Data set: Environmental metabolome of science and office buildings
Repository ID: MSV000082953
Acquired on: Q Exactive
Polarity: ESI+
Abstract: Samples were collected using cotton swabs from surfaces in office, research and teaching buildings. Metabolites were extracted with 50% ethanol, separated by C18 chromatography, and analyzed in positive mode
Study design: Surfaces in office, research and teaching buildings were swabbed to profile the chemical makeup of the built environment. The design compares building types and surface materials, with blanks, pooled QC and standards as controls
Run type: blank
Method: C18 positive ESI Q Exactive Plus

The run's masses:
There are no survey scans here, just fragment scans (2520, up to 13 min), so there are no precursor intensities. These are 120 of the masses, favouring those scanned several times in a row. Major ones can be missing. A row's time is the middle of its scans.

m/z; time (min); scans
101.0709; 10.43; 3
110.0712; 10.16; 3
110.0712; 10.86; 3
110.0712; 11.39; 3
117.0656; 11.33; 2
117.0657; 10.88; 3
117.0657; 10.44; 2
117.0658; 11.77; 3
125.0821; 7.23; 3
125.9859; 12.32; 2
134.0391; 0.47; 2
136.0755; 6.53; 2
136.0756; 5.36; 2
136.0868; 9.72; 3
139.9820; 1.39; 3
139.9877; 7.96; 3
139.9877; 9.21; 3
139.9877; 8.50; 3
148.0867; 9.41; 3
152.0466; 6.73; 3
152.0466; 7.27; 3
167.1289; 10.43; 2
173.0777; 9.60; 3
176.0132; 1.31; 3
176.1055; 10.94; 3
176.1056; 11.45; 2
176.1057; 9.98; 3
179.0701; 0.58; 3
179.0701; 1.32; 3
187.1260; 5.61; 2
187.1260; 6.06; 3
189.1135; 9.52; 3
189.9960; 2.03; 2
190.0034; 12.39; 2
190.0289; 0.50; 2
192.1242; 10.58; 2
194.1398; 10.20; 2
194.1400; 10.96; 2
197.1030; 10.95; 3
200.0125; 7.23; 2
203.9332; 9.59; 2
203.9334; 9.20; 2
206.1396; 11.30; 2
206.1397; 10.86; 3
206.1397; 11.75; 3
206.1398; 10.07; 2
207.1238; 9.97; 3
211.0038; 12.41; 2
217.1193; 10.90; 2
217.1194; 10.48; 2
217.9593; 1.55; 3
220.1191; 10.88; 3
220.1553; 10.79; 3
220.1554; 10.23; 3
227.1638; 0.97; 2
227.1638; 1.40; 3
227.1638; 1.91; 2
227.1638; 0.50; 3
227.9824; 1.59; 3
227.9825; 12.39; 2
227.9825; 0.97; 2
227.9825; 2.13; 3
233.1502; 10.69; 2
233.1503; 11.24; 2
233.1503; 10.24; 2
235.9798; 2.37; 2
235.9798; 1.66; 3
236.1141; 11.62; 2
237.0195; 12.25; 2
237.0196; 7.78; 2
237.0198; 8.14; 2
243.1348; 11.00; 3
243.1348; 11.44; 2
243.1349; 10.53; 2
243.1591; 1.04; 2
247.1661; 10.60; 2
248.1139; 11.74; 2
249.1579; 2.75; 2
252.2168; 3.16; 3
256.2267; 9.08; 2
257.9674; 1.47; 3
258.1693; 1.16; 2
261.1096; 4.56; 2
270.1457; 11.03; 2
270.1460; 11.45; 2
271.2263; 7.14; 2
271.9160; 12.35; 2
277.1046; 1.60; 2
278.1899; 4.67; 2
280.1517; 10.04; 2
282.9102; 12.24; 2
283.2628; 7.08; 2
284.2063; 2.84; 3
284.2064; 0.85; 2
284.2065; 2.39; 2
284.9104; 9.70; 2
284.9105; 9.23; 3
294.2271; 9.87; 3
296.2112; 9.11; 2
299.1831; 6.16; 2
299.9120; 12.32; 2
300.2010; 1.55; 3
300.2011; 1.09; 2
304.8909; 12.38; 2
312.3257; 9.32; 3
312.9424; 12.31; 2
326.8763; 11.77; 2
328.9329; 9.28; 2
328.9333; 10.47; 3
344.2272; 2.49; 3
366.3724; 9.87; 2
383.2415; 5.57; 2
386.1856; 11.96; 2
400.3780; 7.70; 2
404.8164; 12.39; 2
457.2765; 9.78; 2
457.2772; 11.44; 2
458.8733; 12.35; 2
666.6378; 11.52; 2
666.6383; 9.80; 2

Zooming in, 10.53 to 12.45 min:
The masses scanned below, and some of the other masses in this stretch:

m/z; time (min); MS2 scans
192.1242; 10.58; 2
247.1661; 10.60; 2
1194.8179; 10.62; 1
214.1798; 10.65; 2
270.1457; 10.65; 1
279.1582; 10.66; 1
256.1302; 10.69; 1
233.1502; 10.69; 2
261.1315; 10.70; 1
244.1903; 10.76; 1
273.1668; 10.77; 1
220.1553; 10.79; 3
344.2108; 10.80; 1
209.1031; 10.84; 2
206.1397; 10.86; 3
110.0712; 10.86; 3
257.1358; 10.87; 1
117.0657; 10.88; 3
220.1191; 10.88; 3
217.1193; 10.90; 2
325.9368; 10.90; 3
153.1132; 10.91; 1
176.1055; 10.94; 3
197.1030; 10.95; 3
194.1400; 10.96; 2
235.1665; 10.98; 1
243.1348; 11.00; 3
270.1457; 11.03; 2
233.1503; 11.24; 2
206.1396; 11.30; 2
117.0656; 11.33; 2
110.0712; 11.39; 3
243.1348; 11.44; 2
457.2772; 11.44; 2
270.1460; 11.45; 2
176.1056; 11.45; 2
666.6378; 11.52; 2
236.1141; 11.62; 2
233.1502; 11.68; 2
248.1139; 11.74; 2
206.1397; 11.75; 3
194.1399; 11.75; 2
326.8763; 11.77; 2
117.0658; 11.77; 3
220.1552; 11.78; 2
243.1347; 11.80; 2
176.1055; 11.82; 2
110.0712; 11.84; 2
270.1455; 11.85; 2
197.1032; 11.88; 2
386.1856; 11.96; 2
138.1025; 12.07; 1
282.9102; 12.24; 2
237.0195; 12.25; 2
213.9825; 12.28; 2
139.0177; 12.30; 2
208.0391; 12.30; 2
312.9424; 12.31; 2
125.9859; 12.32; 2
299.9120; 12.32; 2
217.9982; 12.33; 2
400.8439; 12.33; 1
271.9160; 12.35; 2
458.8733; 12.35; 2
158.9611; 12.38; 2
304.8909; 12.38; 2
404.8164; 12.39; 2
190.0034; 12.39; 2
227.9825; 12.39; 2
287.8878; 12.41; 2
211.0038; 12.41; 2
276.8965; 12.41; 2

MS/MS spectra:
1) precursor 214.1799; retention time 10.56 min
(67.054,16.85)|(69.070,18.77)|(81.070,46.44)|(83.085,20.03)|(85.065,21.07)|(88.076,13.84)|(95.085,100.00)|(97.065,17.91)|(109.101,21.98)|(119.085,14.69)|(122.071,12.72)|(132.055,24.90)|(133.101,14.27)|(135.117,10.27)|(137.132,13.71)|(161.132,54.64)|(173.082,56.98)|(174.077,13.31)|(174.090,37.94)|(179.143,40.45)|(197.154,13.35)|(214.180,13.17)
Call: Likely formula C12H20O2 ([M+NH4]+, ion C12H24NO2+).
Peaks:
214.180 = precursor
197.154 = C12H21O2+
179.143 = C12H19O+
161.132 = C12H17+
137.132 = C10H17+
135.117 = C10H15+
133.101 = C10H13+
119.085 = C9H11+
109.101 = C8H13+
97.065 = C6H9O+
95.085 = C7H11+
85.065 = C5H9O+
83.085 = C6H11+
81.070 = C6H9+
69.070 = C5H9+
67.054 = C5H7+

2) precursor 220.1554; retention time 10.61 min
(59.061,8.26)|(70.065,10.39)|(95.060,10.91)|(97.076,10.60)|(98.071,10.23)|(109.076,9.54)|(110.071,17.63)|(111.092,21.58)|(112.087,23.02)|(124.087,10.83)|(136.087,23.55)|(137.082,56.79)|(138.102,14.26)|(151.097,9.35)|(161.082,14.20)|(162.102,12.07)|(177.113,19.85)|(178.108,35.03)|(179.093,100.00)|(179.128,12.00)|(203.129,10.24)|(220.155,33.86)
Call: Best ion formula, uncertain: C11H18N5+.
Peaks:
220.155 = precursor
203.129 = C11H15N4+
178.108 = C8H12N5+
162.102 = C9H12N3+
161.082 = C8H9N4+
151.097 = C7H11N4+
138.102 = C7H12N3+
137.082 = C6H9N4+
136.087 = C7H10N3+
124.087 = C6H10N3+
112.087 = C5H10N3+
111.092 = C6H11N2+
110.071 = C5H8N3+
109.076 = C6H9N2+
98.071 = C4H8N3+
97.076 = C5H9N2+
95.060 = C5H7N2+
70.065 = C4H8N+
59.061 = C2H7N2+

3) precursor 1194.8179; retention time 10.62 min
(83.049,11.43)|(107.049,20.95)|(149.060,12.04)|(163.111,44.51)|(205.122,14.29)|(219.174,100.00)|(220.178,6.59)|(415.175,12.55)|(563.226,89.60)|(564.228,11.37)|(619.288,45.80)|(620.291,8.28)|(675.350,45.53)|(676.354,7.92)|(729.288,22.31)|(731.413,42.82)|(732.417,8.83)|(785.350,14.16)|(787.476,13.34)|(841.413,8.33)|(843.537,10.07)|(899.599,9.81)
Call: [M+NH4]+ of C73H108O12, probably Antioxidant 1010, CC(C)(C)c1cc(CCC(=O)OCC(COC(=O)CCc2cc(C(C)(C)C)c(O)c(C(C)(C)C)c2)(COC(=O)CCc2cc(C(C)(C)C)c(O)c(C(C)(C)C)c2)COC(=O)CCc2cc(C(C)(C)C)c(O)c(C(C)(C)C)c2)cc(C(C)(C)C)c1O.
Ranked candidates for C73H108O12 [M+NH4]+:
Antioxidant 1010, CC(C)(C)c1cc(CCC(=O)OCC(COC(=O)CCc2cc(C(C)(C)C)c(O)c(C(C)(C)C)c2)(COC(=O)CCc2cc(C(C)(C)C)c(O)c(C(C)(C)C)c2)COC(=O)CCc2cc(C(C)(C)C)c(O)c(C(C)(C)C)c2)cc(C(C)(C)C)c1O 0.84
something else 0.16
Peaks:
899.599 = C56H83O9+
843.537 = C52H75O9+
841.413 = C49H61O12+
787.476 = C48H67O9+
785.350 = C45H53O12+
731.413 = C44H59O9+
729.288 = C41H45O12+
675.350 = C40H51O9+
415.175 = C23H27O7+
219.174 = C15H23O+ from *Cc1cc(C(C)(C)C)c(O)c(C(C)(C)C)c1
205.122 = C13H17O2+
163.111 = C11H15O+
149.060 = C9H9O2+
107.049 = C7H7O+ hydroxybenzyl
83.049 = C5H7O+

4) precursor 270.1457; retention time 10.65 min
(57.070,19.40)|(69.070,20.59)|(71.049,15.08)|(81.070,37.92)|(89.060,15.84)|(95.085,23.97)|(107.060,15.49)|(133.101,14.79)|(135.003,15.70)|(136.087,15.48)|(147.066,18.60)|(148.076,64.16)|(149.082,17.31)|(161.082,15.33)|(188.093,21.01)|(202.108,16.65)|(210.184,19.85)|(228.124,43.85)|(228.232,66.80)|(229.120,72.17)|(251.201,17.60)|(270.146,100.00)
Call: By mass alone: 161.082 C8H9N4+, 147.066 C7H7N4+, 136.087 C7H10N3+, 133.101 C10H13+, 107.060 C6H7N2+, 95.085 C7H11+, 89.060 C4H9O2+, 81.070 C6H9+, 71.049 C4H7O+, 69.070 C5H9+, 57.070 C4H9+. Commonly read as 89.060 (polyethylene glycol unit), though other structures fit.

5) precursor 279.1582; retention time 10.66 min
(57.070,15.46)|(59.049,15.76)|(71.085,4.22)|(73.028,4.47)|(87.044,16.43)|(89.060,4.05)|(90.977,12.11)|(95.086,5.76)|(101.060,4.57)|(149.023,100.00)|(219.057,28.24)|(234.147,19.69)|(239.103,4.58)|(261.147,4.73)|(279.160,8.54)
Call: Likely formula C16H22O4 ([M+H]+, ion C16H23O4+). Class: Benzene and substituted derivatives.
Ranked candidates for C16H22O4 [M+H]+:
Dibutyl phthalate, CCCCOC(=O)c1ccccc1C(=O)OCCCC 0.20
MEHP, CCCCC(CC)COC(=O)c1ccccc1C(=O)O 0.11
Diisobutyl phthalate, CC(C)COC(=O)c1ccccc1C(=O)OCC(C)C 0.10
Octyl hydrogen phthalate, CCCCCCCCOC(=O)c1ccccc1C(=O)O 0.04
something else 0.55
Peaks:
279.160 = precursor
149.023 = C8H5O3+
101.060 = C5H9O2+
95.086 = C7H11+
87.044 = C4H7O2+
73.028 = C3H5O2+
71.085 = C5H11+
59.049 = C3H7O+
57.070 = C4H9+

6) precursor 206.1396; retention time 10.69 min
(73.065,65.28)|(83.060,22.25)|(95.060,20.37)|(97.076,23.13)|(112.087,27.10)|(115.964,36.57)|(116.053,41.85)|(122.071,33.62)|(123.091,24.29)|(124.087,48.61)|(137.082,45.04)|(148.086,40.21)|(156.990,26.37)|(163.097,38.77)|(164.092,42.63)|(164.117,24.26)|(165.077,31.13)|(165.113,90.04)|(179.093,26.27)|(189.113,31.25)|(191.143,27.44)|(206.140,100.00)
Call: Best ion formula, uncertain: C10H16N5+.
Peaks:
206.140 = precursor
189.113 = C10H13N4+
165.113 = C8H13N4+
164.117 = C9H14N3+
164.092 = C7H10N5+
163.097 = C8H11N4+
148.086 = C8H10N3+
137.082 = C6H9N4+
124.087 = C6H10N3+
123.091 = C7H11N2+
122.071 = C6H8N3+
112.087 = C5H10N3+
97.076 = C5H9N2+
95.060 = C5H7N2+
83.060 = C4H7N2+

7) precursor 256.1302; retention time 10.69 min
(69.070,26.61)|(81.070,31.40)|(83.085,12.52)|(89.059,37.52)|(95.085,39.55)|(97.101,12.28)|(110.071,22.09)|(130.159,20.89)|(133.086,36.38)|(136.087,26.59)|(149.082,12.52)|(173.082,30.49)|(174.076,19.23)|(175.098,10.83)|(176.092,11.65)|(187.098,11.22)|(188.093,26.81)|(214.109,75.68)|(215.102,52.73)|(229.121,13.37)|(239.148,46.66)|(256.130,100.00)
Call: By mass alone: 173.082 C9H9N4+, 149.082 C7H9N4+, 136.087 C7H10N3+, 133.086 C6H13O3+, 130.159 C8H20N+, 110.071 C5H8N3+, 97.101 C7H13+, 95.085 C7H11+, 89.059 C4H9O2+, 83.085 C6H11+, 81.070 C6H9+, 69.070 C5H9+. Commonly read as 133.086 (polyethylene glycol unit), 110.071 (histidine immonium), 89.059 (polyethylene glycol unit), though other structures fit.

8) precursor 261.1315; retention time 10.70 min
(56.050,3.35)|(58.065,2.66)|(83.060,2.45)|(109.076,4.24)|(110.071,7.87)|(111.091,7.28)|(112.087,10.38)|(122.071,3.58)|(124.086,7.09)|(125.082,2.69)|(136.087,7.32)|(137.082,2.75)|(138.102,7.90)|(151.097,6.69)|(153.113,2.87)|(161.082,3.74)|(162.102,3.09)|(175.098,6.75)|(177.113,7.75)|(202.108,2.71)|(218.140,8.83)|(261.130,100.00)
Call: Best ion formula, uncertain: C10H22NaO6+. This ion alone may not settle the call.

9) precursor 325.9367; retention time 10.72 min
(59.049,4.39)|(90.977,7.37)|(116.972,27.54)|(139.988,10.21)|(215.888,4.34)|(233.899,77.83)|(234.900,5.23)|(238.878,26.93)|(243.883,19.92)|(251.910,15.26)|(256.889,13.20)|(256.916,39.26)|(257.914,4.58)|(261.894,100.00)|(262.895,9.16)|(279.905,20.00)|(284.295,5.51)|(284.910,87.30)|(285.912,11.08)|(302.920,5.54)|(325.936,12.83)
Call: Likely inorganic or metal-containing ion.

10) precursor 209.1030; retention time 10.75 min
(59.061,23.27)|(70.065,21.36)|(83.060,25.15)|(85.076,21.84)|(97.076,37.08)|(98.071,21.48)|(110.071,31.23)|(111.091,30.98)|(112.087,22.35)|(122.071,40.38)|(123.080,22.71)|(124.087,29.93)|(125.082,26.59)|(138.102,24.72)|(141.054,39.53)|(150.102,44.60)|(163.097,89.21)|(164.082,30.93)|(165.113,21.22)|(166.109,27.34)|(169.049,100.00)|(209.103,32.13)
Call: Best ion formula, uncertain: C9H13N4O2+. A better scan would help confirm this.
Peaks:
209.103 = precursor
165.113 = C8H13N4+
164.082 = C8H10N3O+
163.097 = C8H11N4+
150.102 = C8H12N3+
138.102 = C7H12N3+
125.082 = C5H9N4+
124.087 = C6H10N3+
122.071 = C6H8N3+
112.087 = C5H10N3+
111.091 = C6H11N2+
110.071 = C5H8N3+
98.071 = C4H8N3+
97.076 = C5H9N2+
85.076 = C4H9N2+
83.060 = C4H7N2+
70.065 = C4H8N+
59.061 = C2H7N2+

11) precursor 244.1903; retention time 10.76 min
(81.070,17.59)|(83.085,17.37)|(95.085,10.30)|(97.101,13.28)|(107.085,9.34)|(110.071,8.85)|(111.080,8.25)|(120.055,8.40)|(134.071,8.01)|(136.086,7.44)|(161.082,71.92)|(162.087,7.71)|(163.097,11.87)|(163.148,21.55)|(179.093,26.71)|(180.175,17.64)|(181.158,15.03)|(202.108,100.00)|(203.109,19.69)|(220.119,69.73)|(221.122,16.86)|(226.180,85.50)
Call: Likely formula C13H25NO3 ([M+H]+, ion C13H26NO3+). Some main peaks are unassigned, so the spectrum may be mixed.

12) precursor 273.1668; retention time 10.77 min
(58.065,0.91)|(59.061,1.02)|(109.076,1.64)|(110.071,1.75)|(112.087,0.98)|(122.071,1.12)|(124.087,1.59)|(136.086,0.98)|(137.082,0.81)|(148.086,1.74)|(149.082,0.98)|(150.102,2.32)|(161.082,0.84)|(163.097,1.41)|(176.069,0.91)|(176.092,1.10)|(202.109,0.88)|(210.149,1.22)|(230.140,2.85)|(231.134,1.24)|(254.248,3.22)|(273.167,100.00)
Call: Best ion formula, uncertain: C12H26NaO5+. This ion alone may not settle the call.

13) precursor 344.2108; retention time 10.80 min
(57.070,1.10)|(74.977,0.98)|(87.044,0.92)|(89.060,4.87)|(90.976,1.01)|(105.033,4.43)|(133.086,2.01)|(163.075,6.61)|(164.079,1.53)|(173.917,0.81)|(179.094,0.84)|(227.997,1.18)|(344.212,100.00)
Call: By mass alone: 133.086 C6H13O3+, 89.060 C4H9O2+, 87.044 C4H7O2+, 57.070 C4H9+. Commonly read as 133.086 (polyethylene glycol unit), 89.060 (polyethylene glycol unit), though other structures fit.

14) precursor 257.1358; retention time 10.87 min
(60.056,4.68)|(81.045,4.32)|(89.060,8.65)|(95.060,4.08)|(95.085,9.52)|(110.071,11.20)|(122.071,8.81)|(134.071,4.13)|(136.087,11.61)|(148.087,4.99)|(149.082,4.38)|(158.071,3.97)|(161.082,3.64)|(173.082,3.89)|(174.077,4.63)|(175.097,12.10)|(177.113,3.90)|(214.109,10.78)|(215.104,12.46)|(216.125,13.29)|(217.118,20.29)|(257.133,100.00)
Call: By mass alone: 161.082 C8H9N4+, 149.082 C7H9N4+, 148.087 C8H10N3+, 136.087 C7H10N3+, 134.071 C7H8N3+, 122.071 C6H8N3+, 110.071 C5H8N3+, 95.085 C7H11+, 95.060 C5H7N2+, 89.060 C4H9O2+, 81.045 C4H5N2+. Commonly read as 110.071 (histidine immonium), 89.060 (polyethylene glycol unit), though other structures fit.

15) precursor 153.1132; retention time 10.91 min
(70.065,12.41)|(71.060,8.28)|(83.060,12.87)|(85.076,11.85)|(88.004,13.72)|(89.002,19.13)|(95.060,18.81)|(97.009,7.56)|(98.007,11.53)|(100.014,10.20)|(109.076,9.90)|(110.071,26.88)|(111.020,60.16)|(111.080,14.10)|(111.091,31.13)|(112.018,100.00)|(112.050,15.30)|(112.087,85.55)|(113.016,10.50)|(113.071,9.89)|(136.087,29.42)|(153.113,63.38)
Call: Ion formula C7H13N4+; adduct and structure open.
Peaks:
153.113 = precursor
136.087 = C7H10N3+
112.087 = C5H10N3+
111.091 = C6H11N2+
110.071 = C5H8N3+
109.076 = C6H9N2+
95.060 = C5H7N2+
85.076 = C4H9N2+
83.060 = C4H7N2+
71.060 = C3H7N2+
70.065 = C4H8N+

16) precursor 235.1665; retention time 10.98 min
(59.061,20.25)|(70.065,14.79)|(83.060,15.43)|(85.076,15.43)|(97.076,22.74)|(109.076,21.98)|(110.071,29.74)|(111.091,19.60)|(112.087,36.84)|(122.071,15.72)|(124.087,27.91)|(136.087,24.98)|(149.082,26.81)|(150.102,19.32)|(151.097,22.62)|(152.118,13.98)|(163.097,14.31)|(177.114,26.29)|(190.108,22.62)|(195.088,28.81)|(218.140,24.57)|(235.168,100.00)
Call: Mass differences fit NH3 to 218.140, C2H7N to 190.108. By mass alone: 163.097 C8H11N4+, 152.118 C8H14N3+, 150.102 C8H12N3+, 149.082 C7H9N4+, 136.087 C7H10N3+, 124.087 C6H10N3+, 122.071 C6H8N3+, 112.087 C5H10N3+, 110.071 C5H8N3+, 85.076 C4H9N2+, 70.065 C4H8N+, 59.061 C2H7N2+. Commonly read as 110.071 (histidine immonium), 70.065 (proline immonium), though other structures fit.

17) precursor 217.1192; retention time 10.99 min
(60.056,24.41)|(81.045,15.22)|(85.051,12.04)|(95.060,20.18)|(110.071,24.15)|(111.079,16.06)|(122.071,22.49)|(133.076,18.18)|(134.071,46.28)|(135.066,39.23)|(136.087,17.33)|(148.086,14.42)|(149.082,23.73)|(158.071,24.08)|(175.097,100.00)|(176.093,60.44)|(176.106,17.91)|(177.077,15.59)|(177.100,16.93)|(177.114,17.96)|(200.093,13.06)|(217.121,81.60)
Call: Best ion formula, uncertain: C10H13N6+.
Peaks:
217.121 = precursor
200.093 = C10H10N5+
177.100 = C8H11N5+•
176.106 = C9H12N4+•
176.093 = C8H10N5+
175.097 = C9H11N4+
158.071 = C9H8N3+
149.082 = C7H9N4+
148.086 = C8H10N3+
136.087 = C7H10N3+
135.066 = C6H7N4+
134.071 = C7H8N3+
133.076 = C8H9N2+
122.071 = C6H8N3+
110.071 = C5H8N3+
95.060 = C5H7N2+
81.045 = C4H5N2+

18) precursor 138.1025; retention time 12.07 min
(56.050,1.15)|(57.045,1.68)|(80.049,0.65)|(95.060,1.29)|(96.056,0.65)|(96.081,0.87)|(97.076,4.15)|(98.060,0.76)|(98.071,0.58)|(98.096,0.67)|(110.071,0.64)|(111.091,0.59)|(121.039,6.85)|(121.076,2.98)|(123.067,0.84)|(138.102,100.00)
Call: Ion formula C7H12N3+; adduct and structure open.
Peaks:
138.102 = precursor
121.076 = C7H9N2+
111.091 = C6H11N2+
110.071 = C5H8N3+
98.096 = C6H12N+
98.071 = C4H8N3+
97.076 = C5H9N2+
96.081 = C6H10N+
96.056 = C4H6N3+
95.060 = C5H7N2+
80.049 = C5H6N+
57.045 = C2H5N2+
56.050 = C3H6N+

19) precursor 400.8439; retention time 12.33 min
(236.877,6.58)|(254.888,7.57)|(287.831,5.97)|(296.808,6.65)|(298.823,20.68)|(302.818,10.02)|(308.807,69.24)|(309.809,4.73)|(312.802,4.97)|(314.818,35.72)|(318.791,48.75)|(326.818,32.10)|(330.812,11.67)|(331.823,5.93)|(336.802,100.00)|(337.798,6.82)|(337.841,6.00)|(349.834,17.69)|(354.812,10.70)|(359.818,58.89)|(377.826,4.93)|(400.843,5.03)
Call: Likely inorganic or metal-containing ion.

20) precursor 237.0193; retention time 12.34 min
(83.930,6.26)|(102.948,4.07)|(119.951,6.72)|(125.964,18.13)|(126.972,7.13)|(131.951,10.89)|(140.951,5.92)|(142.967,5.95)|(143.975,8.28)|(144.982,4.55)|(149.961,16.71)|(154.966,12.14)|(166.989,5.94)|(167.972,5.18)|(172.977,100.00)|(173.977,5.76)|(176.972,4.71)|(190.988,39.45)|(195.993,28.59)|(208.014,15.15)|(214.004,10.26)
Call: Likely inorganic or metal-containing ion.

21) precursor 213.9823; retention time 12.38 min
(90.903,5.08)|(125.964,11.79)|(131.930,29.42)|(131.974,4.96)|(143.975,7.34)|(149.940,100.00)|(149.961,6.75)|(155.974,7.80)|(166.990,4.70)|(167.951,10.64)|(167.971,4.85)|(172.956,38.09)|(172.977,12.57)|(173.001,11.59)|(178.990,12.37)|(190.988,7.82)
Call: Likely inorganic or metal-containing ion.

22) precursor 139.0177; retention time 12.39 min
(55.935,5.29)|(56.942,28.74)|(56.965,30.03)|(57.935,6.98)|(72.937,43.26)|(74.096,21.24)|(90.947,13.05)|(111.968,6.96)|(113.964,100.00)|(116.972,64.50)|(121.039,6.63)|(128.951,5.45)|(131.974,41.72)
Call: Likely inorganic or metal-containing ion.

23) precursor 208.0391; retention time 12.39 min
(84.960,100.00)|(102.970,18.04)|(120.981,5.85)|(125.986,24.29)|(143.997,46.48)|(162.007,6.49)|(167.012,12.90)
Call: Likely calcium adduct ion: CaC7H10N3O2+.

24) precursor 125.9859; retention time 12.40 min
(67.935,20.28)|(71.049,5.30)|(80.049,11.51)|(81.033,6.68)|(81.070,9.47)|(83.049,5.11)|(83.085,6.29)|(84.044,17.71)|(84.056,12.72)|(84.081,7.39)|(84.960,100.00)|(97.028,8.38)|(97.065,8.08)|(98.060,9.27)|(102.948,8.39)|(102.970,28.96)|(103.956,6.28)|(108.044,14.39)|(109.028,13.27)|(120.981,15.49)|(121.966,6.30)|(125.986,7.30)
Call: Likely inorganic or metal-containing ion. A better scan would help confirm this.

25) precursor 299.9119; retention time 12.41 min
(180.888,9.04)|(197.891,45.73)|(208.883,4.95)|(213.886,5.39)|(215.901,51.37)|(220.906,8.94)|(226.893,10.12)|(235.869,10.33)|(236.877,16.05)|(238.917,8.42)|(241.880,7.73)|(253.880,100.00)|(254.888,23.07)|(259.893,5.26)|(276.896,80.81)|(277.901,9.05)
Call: Likely inorganic or metal-containing ion.

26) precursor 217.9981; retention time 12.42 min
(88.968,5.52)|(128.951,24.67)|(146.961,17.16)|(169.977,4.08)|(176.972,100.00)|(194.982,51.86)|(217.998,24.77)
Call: Likely inorganic or metal-containing ion.

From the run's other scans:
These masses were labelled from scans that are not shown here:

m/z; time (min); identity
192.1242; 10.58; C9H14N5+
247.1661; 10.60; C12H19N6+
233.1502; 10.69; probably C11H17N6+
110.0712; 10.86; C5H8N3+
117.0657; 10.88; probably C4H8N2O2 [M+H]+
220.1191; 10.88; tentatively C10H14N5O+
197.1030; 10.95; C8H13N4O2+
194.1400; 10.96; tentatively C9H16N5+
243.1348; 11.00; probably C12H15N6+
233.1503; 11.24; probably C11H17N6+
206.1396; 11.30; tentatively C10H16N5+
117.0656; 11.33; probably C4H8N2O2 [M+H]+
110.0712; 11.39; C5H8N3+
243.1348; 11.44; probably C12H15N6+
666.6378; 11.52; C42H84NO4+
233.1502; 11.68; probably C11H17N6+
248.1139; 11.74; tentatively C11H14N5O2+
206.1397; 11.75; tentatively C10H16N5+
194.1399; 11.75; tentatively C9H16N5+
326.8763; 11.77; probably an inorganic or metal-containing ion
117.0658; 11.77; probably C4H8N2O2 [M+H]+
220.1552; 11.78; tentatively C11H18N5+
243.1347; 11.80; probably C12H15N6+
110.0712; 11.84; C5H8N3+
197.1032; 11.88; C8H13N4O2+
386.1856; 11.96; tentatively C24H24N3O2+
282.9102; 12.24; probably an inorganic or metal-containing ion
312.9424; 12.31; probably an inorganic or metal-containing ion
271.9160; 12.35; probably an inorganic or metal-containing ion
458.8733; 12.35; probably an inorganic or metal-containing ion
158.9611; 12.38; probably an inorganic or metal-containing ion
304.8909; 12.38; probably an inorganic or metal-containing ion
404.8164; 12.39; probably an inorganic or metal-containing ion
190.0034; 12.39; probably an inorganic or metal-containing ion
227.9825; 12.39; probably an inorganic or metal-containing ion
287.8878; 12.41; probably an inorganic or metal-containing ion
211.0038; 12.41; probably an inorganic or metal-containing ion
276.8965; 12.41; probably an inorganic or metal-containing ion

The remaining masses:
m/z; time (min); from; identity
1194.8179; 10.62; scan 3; likely Antioxidant 1010, C73H108O12 [M+NH4]+, usually a lab contaminant
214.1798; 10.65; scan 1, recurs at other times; probably C12H20O2 [M+NH4]+ (perhaps background, or a peak's tail)
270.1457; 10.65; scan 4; unknown
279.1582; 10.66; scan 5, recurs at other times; probably C16H22O4 [M+H]+ (perhaps background, or a peak's tail)
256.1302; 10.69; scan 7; unknown
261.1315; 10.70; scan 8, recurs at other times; tentatively C10H22NaO6+ (perhaps background, or a peak's tail)
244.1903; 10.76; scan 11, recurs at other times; probably C13H25NO3 [M+H]+ (the spectrum may be mixed) (perhaps background, or a peak's tail)
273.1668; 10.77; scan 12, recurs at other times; tentatively C12H26NaO5+ (perhaps background, or a peak's tail)
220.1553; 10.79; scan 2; tentatively C11H18N5+
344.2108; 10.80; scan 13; unknown
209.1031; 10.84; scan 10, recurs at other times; tentatively C9H13N4O2+ (perhaps background, or a peak's tail)
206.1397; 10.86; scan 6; tentatively C10H16N5+
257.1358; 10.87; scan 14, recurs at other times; unknown (perhaps background, or a peak's tail)
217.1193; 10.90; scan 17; tentatively C10H13N6+
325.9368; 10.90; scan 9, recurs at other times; probably an inorganic or metal-containing ion (perhaps background, or a peak's tail)
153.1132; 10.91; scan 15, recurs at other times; C7H13N4+ (perhaps background, or a peak's tail)
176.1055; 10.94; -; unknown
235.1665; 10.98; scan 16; unknown
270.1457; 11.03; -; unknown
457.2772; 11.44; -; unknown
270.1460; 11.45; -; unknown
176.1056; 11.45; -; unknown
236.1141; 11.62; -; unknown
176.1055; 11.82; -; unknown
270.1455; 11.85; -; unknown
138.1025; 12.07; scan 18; C7H12N3+
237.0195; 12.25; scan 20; probably an inorganic or metal-containing ion
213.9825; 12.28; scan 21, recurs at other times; probably an inorganic or metal-containing ion (perhaps background, or a peak's tail)
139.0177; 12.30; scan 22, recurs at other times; probably an inorganic or metal-containing ion (perhaps background, or a peak's tail)
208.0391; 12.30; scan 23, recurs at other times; probably a calcium adduct ion (perhaps background, or a peak's tail)
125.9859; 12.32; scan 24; probably an inorganic or metal-containing ion
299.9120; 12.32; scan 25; probably an inorganic or metal-containing ion
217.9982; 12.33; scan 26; probably an inorganic or metal-containing ion
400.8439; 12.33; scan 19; probably an inorganic or metal-containing ion